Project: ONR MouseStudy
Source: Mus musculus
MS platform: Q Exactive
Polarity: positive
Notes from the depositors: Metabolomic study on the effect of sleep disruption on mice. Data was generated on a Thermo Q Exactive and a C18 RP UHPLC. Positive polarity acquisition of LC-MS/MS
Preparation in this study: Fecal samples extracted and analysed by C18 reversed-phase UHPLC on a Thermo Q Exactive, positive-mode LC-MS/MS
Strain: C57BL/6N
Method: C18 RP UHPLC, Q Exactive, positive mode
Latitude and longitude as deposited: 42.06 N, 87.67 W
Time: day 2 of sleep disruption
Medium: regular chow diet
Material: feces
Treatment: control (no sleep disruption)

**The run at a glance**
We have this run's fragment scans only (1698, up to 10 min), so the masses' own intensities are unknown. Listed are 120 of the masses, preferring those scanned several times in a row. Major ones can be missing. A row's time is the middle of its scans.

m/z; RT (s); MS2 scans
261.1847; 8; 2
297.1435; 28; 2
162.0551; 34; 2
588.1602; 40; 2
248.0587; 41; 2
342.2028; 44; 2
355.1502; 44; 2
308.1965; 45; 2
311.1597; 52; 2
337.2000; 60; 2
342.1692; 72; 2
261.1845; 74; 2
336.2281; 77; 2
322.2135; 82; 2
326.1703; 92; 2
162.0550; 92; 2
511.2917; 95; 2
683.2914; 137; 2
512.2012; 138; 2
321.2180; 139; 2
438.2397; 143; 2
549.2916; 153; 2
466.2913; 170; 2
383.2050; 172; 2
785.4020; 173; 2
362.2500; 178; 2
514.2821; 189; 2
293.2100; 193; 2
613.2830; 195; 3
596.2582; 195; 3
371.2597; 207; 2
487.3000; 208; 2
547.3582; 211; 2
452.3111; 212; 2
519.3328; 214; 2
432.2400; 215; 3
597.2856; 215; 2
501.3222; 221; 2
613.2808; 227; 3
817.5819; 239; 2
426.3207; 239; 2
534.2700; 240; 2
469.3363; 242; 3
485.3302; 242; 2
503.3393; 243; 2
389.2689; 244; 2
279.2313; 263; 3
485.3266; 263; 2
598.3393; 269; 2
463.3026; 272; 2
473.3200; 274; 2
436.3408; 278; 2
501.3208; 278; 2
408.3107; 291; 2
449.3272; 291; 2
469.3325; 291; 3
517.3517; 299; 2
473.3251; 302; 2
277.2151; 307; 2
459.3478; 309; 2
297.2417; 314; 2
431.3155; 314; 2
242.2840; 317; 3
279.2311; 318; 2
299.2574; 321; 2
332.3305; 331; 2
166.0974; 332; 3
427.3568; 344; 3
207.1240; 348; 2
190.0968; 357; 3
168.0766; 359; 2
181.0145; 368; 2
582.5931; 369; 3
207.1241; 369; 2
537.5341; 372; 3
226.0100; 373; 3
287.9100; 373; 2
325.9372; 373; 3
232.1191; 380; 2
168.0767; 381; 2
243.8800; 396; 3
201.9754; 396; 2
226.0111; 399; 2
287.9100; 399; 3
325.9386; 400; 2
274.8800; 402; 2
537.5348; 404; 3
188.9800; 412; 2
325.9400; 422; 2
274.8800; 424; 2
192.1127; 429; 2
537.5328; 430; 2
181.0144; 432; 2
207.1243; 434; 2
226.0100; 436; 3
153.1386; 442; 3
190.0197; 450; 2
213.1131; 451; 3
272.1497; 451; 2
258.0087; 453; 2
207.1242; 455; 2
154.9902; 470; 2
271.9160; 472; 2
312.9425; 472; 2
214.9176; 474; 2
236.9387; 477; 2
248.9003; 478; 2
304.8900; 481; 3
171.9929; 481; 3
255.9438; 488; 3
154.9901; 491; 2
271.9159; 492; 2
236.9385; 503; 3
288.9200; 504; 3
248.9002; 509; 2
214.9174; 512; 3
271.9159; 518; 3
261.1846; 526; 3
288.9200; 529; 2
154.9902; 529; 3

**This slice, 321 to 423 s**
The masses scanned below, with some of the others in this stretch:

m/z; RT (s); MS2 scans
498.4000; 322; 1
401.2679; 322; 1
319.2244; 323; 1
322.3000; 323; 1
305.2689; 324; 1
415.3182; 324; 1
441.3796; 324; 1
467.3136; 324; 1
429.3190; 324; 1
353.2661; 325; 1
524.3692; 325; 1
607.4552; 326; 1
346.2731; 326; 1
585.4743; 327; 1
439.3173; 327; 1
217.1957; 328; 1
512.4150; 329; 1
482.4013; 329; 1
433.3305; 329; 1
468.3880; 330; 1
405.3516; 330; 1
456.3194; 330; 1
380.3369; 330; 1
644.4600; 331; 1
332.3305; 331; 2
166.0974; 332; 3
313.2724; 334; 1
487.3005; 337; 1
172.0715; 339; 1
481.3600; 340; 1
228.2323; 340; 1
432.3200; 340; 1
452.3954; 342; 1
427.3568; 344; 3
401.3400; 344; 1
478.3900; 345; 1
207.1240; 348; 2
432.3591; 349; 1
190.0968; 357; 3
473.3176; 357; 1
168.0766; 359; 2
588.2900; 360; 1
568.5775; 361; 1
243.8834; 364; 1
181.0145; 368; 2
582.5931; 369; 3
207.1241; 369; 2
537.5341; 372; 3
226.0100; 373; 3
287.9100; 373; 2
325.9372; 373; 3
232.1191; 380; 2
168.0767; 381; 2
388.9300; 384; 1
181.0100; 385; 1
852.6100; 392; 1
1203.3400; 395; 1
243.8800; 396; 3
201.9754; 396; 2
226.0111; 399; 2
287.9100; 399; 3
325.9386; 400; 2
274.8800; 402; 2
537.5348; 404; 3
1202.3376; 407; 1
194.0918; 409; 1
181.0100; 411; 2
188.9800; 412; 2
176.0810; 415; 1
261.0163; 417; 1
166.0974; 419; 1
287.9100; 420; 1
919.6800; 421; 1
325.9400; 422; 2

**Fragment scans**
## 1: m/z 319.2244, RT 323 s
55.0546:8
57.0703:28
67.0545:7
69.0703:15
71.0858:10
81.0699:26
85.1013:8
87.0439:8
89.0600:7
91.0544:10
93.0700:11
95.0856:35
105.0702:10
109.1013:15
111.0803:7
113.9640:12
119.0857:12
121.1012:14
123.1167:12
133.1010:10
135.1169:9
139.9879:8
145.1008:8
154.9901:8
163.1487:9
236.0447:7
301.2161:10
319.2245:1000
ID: Tentative composition C20H31O3+. This scan alone may not settle the call. (p = 0.78).
Assigned peaks:
- 55.0546 C4H7+
- 57.0703 C4H9+
- 67.0545 C5H7+
- 69.0703 C5H9+
- 71.0858 C5H11+
- 81.0699 C6H9+
- 85.1013 C6H13+
- 87.0439 C4H7O2+
- 91.0544 C7H7+
- 93.0700 C7H9+
- 95.0856 C7H11+
- 105.0702 C8H9+
- 109.1013 C8H13+
- 111.0803 C7H11O+
- 119.0857 C9H11+
- 121.1012 C9H13+ (C11H18O3 lost)
- 123.1167 C9H15+ (C11H16O3 lost)
- 133.1010 C10H13+ (C10H18O3 lost)
- 135.1169 C10H15+ (C10H16O3 lost)
- 145.1008 C11H13+ (C9H18O3 lost)
- 163.1487 C12H19+ (C8H12O3 lost)
- 301.2161 C20H29O2+ (H2O lost)
- 319.2245 precursor

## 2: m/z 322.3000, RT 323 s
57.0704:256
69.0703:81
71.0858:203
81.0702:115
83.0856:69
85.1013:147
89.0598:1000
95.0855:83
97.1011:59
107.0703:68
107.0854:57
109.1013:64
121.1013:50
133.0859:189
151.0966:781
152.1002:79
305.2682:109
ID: Low-mass fragments fit 121.1013 C9H13+, 109.1013 C8H13+, 107.0854 C8H11+, 107.0703 C4H11O3+, 97.1011 C7H13+, 95.0855 C7H11+, 89.0598 C4H9O2+, 85.1013 C6H13+, 83.0856 C6H11+, 81.0702 C6H9+, 71.0858 C5H11+, 69.0703 C5H9+, 57.0704 C4H9+. Often a marker: 89.0598 (polyethylene glycol unit); isomers are possible.

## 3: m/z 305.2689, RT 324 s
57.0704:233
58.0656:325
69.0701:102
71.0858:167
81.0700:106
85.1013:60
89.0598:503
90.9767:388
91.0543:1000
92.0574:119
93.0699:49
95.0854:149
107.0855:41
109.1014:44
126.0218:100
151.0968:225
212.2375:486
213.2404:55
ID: Tentatively 2-[2-(2-undecoxyethoxy)ethoxy]ethanol, CCCCCCCCCCCOCCOCCOCCO or a related isomer (C17H36O4, [M+H]+). (p = 0.62). Likely class: Organooxygen compounds.
Assigned peaks:
- 57.0704 C4H9+
- 69.0701 C5H9+
- 71.0858 C5H11+
- 81.0700 C6H9+
- 85.1013 C6H13+
- 91.0543 C7H7+
- 93.0699 C7H9+
- 95.0854 C7H11+
- 107.0855 C8H11+
- 109.1014 C8H13+
- 151.0968 C6H15O4+ (C11H22 lost)

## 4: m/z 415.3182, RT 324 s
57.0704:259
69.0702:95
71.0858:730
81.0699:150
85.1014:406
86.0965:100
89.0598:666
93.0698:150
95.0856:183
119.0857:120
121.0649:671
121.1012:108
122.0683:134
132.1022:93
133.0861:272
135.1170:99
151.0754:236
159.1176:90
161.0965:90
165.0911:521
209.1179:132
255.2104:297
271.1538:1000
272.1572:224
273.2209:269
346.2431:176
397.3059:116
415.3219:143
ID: Likely formula C27H42O3 ([M+H]+, ion C27H43O3+). This scan alone may not settle the call. (p = 0.72).
Assigned peaks:
- 57.0704 C4H9+
- 69.0702 C5H9+
- 71.0858 C5H11+
- 81.0699 C6H9+
- 85.1014 C6H13+
- 93.0698 C7H9+
- 95.0856 C7H11+
- 119.0857 C9H11+
- 121.0649 C8H9O+
- 121.1012 C9H13+
- 135.1170 C10H15+
- 151.0754 C9H11O2+
- 159.1176 C12H15+
- 161.0965 C11H13O+
- 165.0911 C10H13O2+
- 209.1179 C12H17O3+
- 255.2104 C19H27+ (C8H16O3 lost)
- 273.2209 C19H29O+ (C8H14O2 lost)
- 415.3219 precursor

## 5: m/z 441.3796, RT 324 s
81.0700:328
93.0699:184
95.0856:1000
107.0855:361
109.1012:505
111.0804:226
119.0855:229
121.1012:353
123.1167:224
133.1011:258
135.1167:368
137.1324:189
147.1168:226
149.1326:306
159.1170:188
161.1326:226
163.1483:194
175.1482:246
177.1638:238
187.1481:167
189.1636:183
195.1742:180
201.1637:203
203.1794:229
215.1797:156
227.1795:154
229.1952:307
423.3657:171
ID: Low-mass fragments fit 163.1483 C12H19+, 161.1326 C12H17+, 159.1170 C12H15+, 149.1326 C11H17+, 147.1168 C11H15+, 137.1324 C10H17+, 135.1167 C10H15+, 133.1011 C10H13+, 123.1167 C9H15+, 121.1012 C9H13+, 119.0855 C9H11+, 109.1012 C8H13+, 107.0855 C8H11+, 95.0856 C7H11+, 93.0699 C7H9+, 81.0700 C6H9+.

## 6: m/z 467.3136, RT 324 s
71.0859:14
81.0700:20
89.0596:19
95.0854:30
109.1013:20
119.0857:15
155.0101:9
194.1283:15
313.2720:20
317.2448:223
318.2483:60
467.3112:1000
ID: Low-mass fragments fit 119.0857 C9H11+, 109.1013 C8H13+, 95.0854 C7H11+, 89.0596 C4H9O2+, 81.0700 C6H9+, 71.0859 C5H11+.

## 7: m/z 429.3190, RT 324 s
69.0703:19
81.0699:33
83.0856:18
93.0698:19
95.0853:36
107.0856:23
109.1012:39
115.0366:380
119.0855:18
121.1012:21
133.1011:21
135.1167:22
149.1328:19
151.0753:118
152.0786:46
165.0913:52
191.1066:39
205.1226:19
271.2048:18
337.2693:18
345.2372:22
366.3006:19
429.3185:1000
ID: Likely formula C22H46O6 ([M+Na]+, ion C22H46NaO6+). This scan alone may not settle the call. (p = 0.72).
Assigned peaks:
- 69.0703 C5H9+
- 81.0699 C6H9+
- 83.0856 C6H11+
- 93.0698 C7H9+
- 95.0853 C7H11+
- 107.0856 C8H11+
- 109.1012 C8H13+
- 115.0366 C3H8NaO3+
- 119.0855 C9H11+
- 121.1012 C9H13+
- 133.1011 C10H13+
- 135.1167 C10H15+
- 149.1328 C11H17+
- 151.0753 C9H11O2+
- 165.0913 C10H13O2+
- 337.2693 C19H38NaO3+ (C3H8O3 lost)
- 429.3185 precursor

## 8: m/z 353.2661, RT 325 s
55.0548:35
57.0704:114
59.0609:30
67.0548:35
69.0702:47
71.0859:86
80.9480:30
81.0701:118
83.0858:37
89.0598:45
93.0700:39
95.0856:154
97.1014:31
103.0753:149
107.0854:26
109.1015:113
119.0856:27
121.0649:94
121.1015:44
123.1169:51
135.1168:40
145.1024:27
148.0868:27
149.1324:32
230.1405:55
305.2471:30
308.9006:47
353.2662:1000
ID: Tentative composition C21H37O4+. This scan alone may not settle the call. (p = 0.75).
Assigned peaks:
- 55.0548 C4H7+
- 57.0704 C4H9+
- 67.0548 C5H7+
- 69.0702 C5H9+
- 71.0859 C5H11+
- 81.0701 C6H9+
- 83.0858 C6H11+
- 93.0700 C7H9+
- 95.0856 C7H11+
- 97.1014 C7H13+
- 103.0753 C5H11O2+
- 107.0854 C8H11+
- 109.1015 C8H13+
- 119.0856 C9H11+
- 121.0649 C8H9O+
- 121.1015 C9H13+
- 123.1169 C9H15+
- 135.1168 C10H15+
- 149.1324 C11H17+
- 305.2471 C20H33O2+ (CH4O2 lost)
- 353.2662 precursor

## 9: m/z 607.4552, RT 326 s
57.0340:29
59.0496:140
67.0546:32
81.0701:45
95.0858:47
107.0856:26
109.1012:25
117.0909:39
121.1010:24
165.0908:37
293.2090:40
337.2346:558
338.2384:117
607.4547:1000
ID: Tentative composition C34H64NaO7+.
Assigned peaks:
- 57.0340 C3H5O+
- 59.0496 C3H7O+
- 67.0546 C5H7+
- 81.0701 C6H9+
- 95.0858 C7H11+
- 107.0856 C8H11+
- 109.1012 C8H13+
- 117.0909 C6H13O2+
- 121.1010 C9H13+
- 165.0908 C10H13O2+
- 293.2090 C16H30NaO3+
- 337.2346 C18H34NaO4+
- 607.4547 precursor

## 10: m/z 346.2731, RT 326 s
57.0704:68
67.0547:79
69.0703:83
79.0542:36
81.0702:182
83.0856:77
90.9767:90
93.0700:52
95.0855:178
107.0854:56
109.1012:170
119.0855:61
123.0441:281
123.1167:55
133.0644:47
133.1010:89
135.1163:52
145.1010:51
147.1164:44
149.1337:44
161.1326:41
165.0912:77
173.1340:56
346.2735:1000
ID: The ion is C22H36NO2+. (p = 0.99).
Assigned peaks:
- 57.0704 C4H9+
- 67.0547 C5H7+
- 69.0703 C5H9+
- 79.0542 C6H7+
- 81.0702 C6H9+
- 83.0856 C6H11+
- 93.0700 C7H9+
- 95.0855 C7H11+
- 107.0854 C8H11+
- 109.1012 C8H13+
- 119.0855 C9H11+
- 123.0441 C7H7O2+
- 123.1167 C9H15+
- 133.0644 C9H9O+
- 133.1010 C10H13+
- 135.1163 C10H15+
- 145.1010 C11H13+
- 147.1164 C11H15+ (C11H21NO2 lost)
- 161.1326 C12H17+ (C10H19NO2 lost)
- 165.0912 C10H13O2+ (C12H23N lost)
- 346.2735 precursor

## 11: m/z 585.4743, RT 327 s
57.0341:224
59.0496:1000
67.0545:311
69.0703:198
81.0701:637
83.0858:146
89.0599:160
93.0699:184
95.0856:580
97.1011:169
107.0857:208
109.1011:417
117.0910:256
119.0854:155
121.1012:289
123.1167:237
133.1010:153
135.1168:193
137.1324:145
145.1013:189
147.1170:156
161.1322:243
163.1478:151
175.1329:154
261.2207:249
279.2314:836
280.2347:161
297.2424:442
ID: Tentative composition C34H65O7+.
Assigned peaks:
- 57.0341 C3H5O+
- 59.0496 C3H7O+
- 67.0545 C5H7+
- 69.0703 C5H9+
- 81.0701 C6H9+
- 83.0858 C6H11+
- 93.0699 C7H9+
- 95.0856 C7H11+
- 97.1011 C7H13+
- 107.0857 C8H11+
- 109.1011 C8H13+
- 117.0910 C6H13O2+
- 119.0854 C9H11+
- 121.1012 C9H13+
- 123.1167 C9H15+
- 133.1010 C10H13+
- 135.1168 C10H15+
- 137.1324 C10H17+
- 145.1013 C11H13+
- 147.1170 C11H15+
- 161.1322 C12H17+
- 163.1478 C12H19+
- 175.1329 C9H19O3+
- 261.2207 C18H29O+
- 279.2314 C18H31O2+
- 297.2424 C18H33O3+

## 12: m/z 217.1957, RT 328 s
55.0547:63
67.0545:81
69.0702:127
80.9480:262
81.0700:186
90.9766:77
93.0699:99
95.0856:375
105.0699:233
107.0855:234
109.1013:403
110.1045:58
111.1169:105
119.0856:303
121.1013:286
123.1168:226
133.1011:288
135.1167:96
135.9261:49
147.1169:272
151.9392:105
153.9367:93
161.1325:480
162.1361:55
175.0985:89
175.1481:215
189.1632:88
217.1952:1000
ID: The ion is C16H25+. (p = 1.00).
Assigned peaks:
- 55.0547 C4H7+ (C12H18 lost)
- 67.0545 C5H7+ (C11H18 lost)
- 69.0702 C5H9+ (C11H16 lost)
- 81.0700 C6H9+ (C10H16 lost)
- 93.0699 C7H9+ (C9H16 lost)
- 95.0856 C7H11+ (C9H14 lost)
- 105.0699 C8H9+ (C8H16 lost)
- 107.0855 C8H11+ (C8H14 lost)
- 109.1013 C8H13+ (C8H12 lost)
- 111.1169 C8H15+ (C8H10 lost)
- 119.0856 C9H11+ (C7H14 lost)
- 121.1013 C9H13+ (C7H12 lost)
- 123.1168 C9H15+ (C7H10 lost)
- 133.1011 C10H13+ (C6H12 lost)
- 135.1167 C10H15+ (C6H10 lost)
- 147.1169 C11H15+ (C5H10 lost)
- 161.1325 C12H17+ (C4H8 lost)
- 175.1481 C13H19+ (C3H6 lost)
- 189.1632 C14H21+ (C2H4 lost)
- 217.1952 precursor

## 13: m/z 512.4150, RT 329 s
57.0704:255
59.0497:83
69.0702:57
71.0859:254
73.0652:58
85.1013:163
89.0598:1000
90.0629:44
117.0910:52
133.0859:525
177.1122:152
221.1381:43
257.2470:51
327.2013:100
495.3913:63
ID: Tentatively Dodecylheptaglycol, CCCCCCCCCCCCOCCOCCOCCOCCOCCOCCOCCO or a related isomer (C26H54O8, [M+NH4]+). (p = 0.53). Likely class: Organooxygen compounds.
Assigned peaks:
- 57.0704 C4H9+
- 59.0497 C3H7O+
- 69.0702 C5H9+
- 71.0859 C5H11+
- 73.0652 C4H9O+
- 85.1013 C6H13+
- 89.0598 C4H9O2+
- 117.0910 C6H13O2+
- 133.0859 C6H13O3+
- 177.1122 C8H17O4+
- 221.1381 C10H21O5+
- 257.2470 C16H33O2+
- 327.2013 C14H31O8+ (C12H27N lost)
- 495.3913 C26H55O8+ (NH3 lost)

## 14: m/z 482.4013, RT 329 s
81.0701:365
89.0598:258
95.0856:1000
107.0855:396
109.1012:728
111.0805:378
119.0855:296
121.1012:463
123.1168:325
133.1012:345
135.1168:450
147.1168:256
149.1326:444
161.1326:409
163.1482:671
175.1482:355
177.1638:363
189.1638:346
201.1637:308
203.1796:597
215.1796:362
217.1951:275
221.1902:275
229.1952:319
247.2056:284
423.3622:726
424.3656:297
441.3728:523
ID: The ion is C25H56NO7+. (p = 0.91). Likely class: Organooxygen compounds. This scan alone may not settle the call.
Assigned peaks:
- 81.0701 C6H9+
- 95.0856 C7H11+
- 107.0855 C8H11+
- 109.1012 C8H13+
- 111.0805 C7H11O+
- 119.0855 C9H11+
- 121.1012 C9H13+
- 123.1168 C9H15+
- 133.1012 C10H13+
- 135.1168 C10H15+
- 147.1168 C11H15+
- 149.1326 C11H17+
- 161.1326 C12H17+
- 163.1482 C12H19+
- 175.1482 C13H19+
- 177.1638 C13H21+
- 189.1638 C14H21+
- 201.1637 C15H21+
- 203.1796 C15H23+
- 215.1796 C16H23+
- 217.1951 C16H25+
- 221.1902 C15H25O+
- 229.1952 C17H25+
- 247.2056 C17H27O+

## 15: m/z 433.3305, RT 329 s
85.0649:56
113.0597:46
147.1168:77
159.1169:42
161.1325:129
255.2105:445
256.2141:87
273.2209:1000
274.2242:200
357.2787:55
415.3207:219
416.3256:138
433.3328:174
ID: Tentatively Barbourgenin, CC1C2C(CC3C4CCC5CC(O)CCC5(C)C4CCC32C)OC12CCC(CO)CO2 or a related isomer (C27H44O4, [M+H]+). (p = 0.50).
Assigned peaks:
- 85.0649 C5H9O+
- 113.0597 C6H9O2+
- 147.1168 C11H15+
- 159.1169 C12H15+
- 161.1325 C12H17+
- 255.2105 C19H27+ (C8H18O4 lost)
- 273.2209 C19H29O+ (C8H16O3 lost)
- 357.2787 C24H37O2+ (C3H8O2 lost)
- 415.3207 C27H43O3+ (H2O lost)
- 433.3328 precursor

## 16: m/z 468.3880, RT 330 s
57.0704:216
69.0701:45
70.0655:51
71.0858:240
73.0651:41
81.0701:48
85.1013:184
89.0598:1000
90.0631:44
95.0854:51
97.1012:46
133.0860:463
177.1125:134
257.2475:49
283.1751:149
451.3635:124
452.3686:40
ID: Tentatively Hexaethylene glycol monododecyl ether, CCCCCCCCCCCCOCCOCCOCCOCCOCCOCCO or a related isomer (C24H50O7, [M+NH4]+). (p = 0.56).
Assigned peaks:
- 57.0704 C4H9+
- 69.0701 C5H9+
- 71.0858 C5H11+
- 73.0651 C4H9O+
- 81.0701 C6H9+
- 85.1013 C6H13+
- 95.0854 C7H11+
- 97.1012 C7H13+
- 257.2475 C16H33O2+
- 283.1751 C12H27O7+ (C12H27N lost)
- 451.3635 C24H51O7+ (NH3 lost)

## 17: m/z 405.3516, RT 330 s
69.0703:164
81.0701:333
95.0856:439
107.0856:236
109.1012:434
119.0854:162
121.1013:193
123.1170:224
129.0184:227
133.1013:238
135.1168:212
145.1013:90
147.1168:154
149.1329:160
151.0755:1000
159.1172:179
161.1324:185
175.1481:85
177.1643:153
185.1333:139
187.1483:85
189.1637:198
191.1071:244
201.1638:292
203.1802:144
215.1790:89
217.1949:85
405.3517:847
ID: The ion is C30H45+. This scan alone may not settle the call. (p = 0.96).
Candidates for C30H48O2 [M+H-2H2O]+, with the chance of each:
- Ganodermadiol, CC(=CCCC(C)C1CCC2(C)C3=CCC4C(C)(CCC(O)C4(C)C)C3=CCC12C)CO (0.10)
- not listed (0.90)
Assigned peaks:
- 69.0703 C5H9+
- 81.0701 C6H9+
- 95.0856 C7H11+
- 107.0856 C8H11+
- 109.1012 C8H13+
- 119.0854 C9H11+
- 121.1013 C9H13+
- 123.1170 C9H15+
- 133.1013 C10H13+
- 135.1168 C10H15+
- 145.1013 C11H13+
- 147.1168 C11H15+
- 149.1329 C11H17+
- 159.1172 C12H15+
- 161.1324 C12H17+
- 175.1481 C13H19+
- 177.1643 C13H21+
- 185.1333 C14H17+
- 187.1483 C14H19+
- 189.1637 C14H21+
- 201.1638 C15H21+
- 203.1802 C15H23+
- 215.1790 C16H23+ (C14H22 lost)
- 217.1949 C16H25+ (C14H20 lost)
- 405.3517 precursor

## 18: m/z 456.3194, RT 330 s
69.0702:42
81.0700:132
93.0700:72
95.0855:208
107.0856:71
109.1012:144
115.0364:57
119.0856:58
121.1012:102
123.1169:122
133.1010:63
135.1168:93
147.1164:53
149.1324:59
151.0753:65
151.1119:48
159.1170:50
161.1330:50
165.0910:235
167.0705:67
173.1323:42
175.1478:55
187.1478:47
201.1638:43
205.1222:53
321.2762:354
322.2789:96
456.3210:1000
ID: Low-mass fragments fit 173.1323 C13H17+, 161.1330 C12H17+, 159.1170 C12H15+, 149.1324 C11H17+, 147.1164 C11H15+, 135.1168 C10H15+, 133.1010 C10H13+, 123.1169 C9H15+, 121.1012 C9H13+, 119.0856 C9H11+, 109.1012 C8H13+, 107.0856 C8H11+, 95.0855 C7H11+, 93.0700 C7H9+, 81.0700 C6H9+, 69.0702 C5H9+.

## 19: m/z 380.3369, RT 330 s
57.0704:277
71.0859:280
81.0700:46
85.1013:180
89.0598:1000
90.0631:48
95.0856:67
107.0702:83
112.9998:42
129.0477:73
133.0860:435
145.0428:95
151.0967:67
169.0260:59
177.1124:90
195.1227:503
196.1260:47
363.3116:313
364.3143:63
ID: Likely 3,6,9,12-Tetraoxatetracosan-1-ol, CCCCCCCCCCCCOCCOCCOCCOCCO or a close isomer (C20H42O5, [M+NH4]+). (p = 0.79).
Assigned peaks:
- 57.0704 C4H9+
- 71.0859 C5H11+
- 81.0700 C6H9+
- 85.1013 C6H13+
- 95.0856 C7H11+
- 107.0702 C4H11O3+
- 151.0967 C6H15O4+
- 195.1227 C8H19O5+ (C12H27N lost)
- 363.3116 C20H43O5+ (NH3 lost)

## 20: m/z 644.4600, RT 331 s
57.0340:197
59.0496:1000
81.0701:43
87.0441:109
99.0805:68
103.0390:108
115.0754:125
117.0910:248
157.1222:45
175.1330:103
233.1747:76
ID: Tentative formulas, best first: C31H66NO12+ 0.10. Low-mass fragments fit 103.0390 C4H7O3+, 87.0441 C4H7O2+, 59.0496 C3H7O+, 57.0340 C3H5O+.

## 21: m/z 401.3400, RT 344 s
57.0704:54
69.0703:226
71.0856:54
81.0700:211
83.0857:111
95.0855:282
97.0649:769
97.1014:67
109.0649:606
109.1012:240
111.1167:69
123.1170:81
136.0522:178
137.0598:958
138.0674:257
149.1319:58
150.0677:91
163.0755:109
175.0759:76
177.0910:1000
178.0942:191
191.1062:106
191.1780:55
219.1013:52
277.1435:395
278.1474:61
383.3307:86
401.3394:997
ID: The ion is C27H45O2+. (p = 1.00).
Assigned peaks:
- 57.0704 C4H9+
- 69.0703 C5H9+
- 71.0856 C5H11+
- 81.0700 C6H9+
- 83.0857 C6H11+
- 95.0855 C7H11+
- 97.0649 C6H9O+
- 97.1014 C7H13+
- 109.0649 C7H9O+
- 109.1012 C8H13+
- 111.1167 C8H15+
- 123.1170 C9H15+
- 136.0522 C8H8O2+•
- 137.0598 C8H9O2+
- 138.0674 C8H10O2+•
- 149.1319 C11H17+
- 163.0755 C10H11O2+
- 175.0759 C11H11O2+
- 177.0910 C11H13O2+
- 191.1062 C12H15O2+
- 383.3307 C27H43O+ (H2O lost)
- 401.3394 precursor

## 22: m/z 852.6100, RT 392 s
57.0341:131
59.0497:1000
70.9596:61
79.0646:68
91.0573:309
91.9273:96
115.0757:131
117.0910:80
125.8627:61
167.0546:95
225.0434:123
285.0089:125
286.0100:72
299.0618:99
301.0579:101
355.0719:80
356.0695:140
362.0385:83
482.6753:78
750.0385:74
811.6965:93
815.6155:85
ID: Low-mass fragments fit 59.0497 C3H7O+, 57.0341 C3H5O+.

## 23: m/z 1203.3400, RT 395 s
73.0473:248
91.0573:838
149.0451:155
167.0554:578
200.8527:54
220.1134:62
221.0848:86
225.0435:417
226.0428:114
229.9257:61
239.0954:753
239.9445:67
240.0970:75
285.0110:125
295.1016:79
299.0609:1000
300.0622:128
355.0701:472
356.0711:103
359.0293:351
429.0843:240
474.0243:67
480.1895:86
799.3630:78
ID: Reads as siloxane background ion. (p = 0.95)

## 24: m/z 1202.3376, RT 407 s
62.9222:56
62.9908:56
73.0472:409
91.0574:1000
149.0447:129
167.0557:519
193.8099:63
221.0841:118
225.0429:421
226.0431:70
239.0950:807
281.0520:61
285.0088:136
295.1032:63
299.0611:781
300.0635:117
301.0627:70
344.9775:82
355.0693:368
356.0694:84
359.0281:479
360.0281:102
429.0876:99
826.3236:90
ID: Reads as siloxane background ion. (p = 0.95)

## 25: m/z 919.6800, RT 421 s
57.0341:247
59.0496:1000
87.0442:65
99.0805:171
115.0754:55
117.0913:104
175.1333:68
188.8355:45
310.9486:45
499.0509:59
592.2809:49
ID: Low-mass fragments fit 87.0442 C4H7O2+, 59.0496 C3H7O+, 57.0341 C3H5O+.

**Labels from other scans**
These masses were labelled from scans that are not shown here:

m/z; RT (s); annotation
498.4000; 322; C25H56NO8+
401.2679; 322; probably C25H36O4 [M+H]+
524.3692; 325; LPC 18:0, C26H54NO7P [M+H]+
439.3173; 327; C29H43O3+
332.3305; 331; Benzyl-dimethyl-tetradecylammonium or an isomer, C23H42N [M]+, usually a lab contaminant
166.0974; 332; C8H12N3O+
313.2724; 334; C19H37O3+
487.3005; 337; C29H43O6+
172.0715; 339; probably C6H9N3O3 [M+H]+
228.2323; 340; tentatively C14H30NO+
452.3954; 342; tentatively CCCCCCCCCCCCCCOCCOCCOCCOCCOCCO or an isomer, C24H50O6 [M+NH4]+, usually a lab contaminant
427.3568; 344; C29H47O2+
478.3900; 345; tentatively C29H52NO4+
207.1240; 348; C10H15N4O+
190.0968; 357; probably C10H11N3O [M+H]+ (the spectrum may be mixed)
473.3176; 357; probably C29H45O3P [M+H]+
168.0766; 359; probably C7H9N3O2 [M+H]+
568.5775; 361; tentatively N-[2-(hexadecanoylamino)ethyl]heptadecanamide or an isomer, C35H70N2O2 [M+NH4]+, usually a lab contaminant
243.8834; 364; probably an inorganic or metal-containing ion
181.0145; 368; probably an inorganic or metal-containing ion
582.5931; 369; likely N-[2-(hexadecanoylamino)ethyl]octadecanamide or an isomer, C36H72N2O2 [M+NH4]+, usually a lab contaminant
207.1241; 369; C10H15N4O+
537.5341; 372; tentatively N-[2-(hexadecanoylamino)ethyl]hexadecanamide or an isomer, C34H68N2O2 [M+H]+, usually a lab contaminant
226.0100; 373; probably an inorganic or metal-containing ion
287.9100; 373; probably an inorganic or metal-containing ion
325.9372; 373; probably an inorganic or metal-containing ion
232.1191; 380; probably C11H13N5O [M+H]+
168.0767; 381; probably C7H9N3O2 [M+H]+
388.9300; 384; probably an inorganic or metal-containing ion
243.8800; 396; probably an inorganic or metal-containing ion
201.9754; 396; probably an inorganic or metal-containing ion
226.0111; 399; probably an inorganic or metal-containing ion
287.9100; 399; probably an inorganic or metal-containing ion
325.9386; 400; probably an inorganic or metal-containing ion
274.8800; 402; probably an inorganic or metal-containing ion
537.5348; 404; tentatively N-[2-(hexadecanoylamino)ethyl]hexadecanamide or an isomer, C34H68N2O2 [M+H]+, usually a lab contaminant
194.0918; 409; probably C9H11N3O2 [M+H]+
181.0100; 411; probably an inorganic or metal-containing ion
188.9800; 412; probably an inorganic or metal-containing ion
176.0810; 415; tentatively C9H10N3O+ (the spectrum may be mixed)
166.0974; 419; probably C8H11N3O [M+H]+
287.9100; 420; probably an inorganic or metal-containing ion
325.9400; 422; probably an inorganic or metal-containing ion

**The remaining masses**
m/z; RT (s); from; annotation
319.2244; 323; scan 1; tentatively C20H31O3+
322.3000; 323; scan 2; not assigned
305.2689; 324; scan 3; tentatively 2-[2-(2-undecoxyethoxy)ethoxy]ethanol or an isomer, C17H36O4 [M+H]+, usually a lab contaminant
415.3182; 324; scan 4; probably C27H42O3 [M+H]+
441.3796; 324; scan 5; not assigned
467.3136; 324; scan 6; not assigned
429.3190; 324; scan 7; probably C22H46O6 [M+Na]+
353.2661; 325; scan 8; tentatively C21H37O4+
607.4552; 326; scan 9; tentatively C34H64NaO7+
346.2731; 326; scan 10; C22H36NO2+
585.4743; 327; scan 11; tentatively C34H65O7+
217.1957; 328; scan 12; C16H25+
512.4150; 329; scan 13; tentatively Dodecylheptaglycol or an isomer, C26H54O8 [M+NH4]+, usually a lab contaminant
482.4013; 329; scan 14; probably C25H56NO7+
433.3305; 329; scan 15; tentatively Barbourgenin or an isomer, C27H44O4 [M+H]+
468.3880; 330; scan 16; tentatively Hexaethylene glycol monododecyl ether or an isomer, C24H50O7 [M+NH4]+, usually a lab contaminant
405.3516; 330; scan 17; probably C30H45+
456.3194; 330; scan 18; not assigned
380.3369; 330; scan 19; likely 3,6,9,12-Tetraoxatetracosan-1-ol or an isomer, C20H42O5 [M+NH4]+, usually a lab contaminant
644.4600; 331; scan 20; not assigned
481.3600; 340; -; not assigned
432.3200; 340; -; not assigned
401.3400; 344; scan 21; C27H45O2+
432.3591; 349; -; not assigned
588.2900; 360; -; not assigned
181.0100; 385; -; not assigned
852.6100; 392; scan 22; not assigned
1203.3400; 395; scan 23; probably a siloxane background ion
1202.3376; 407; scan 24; probably a siloxane background ion
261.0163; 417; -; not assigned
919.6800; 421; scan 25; not assigned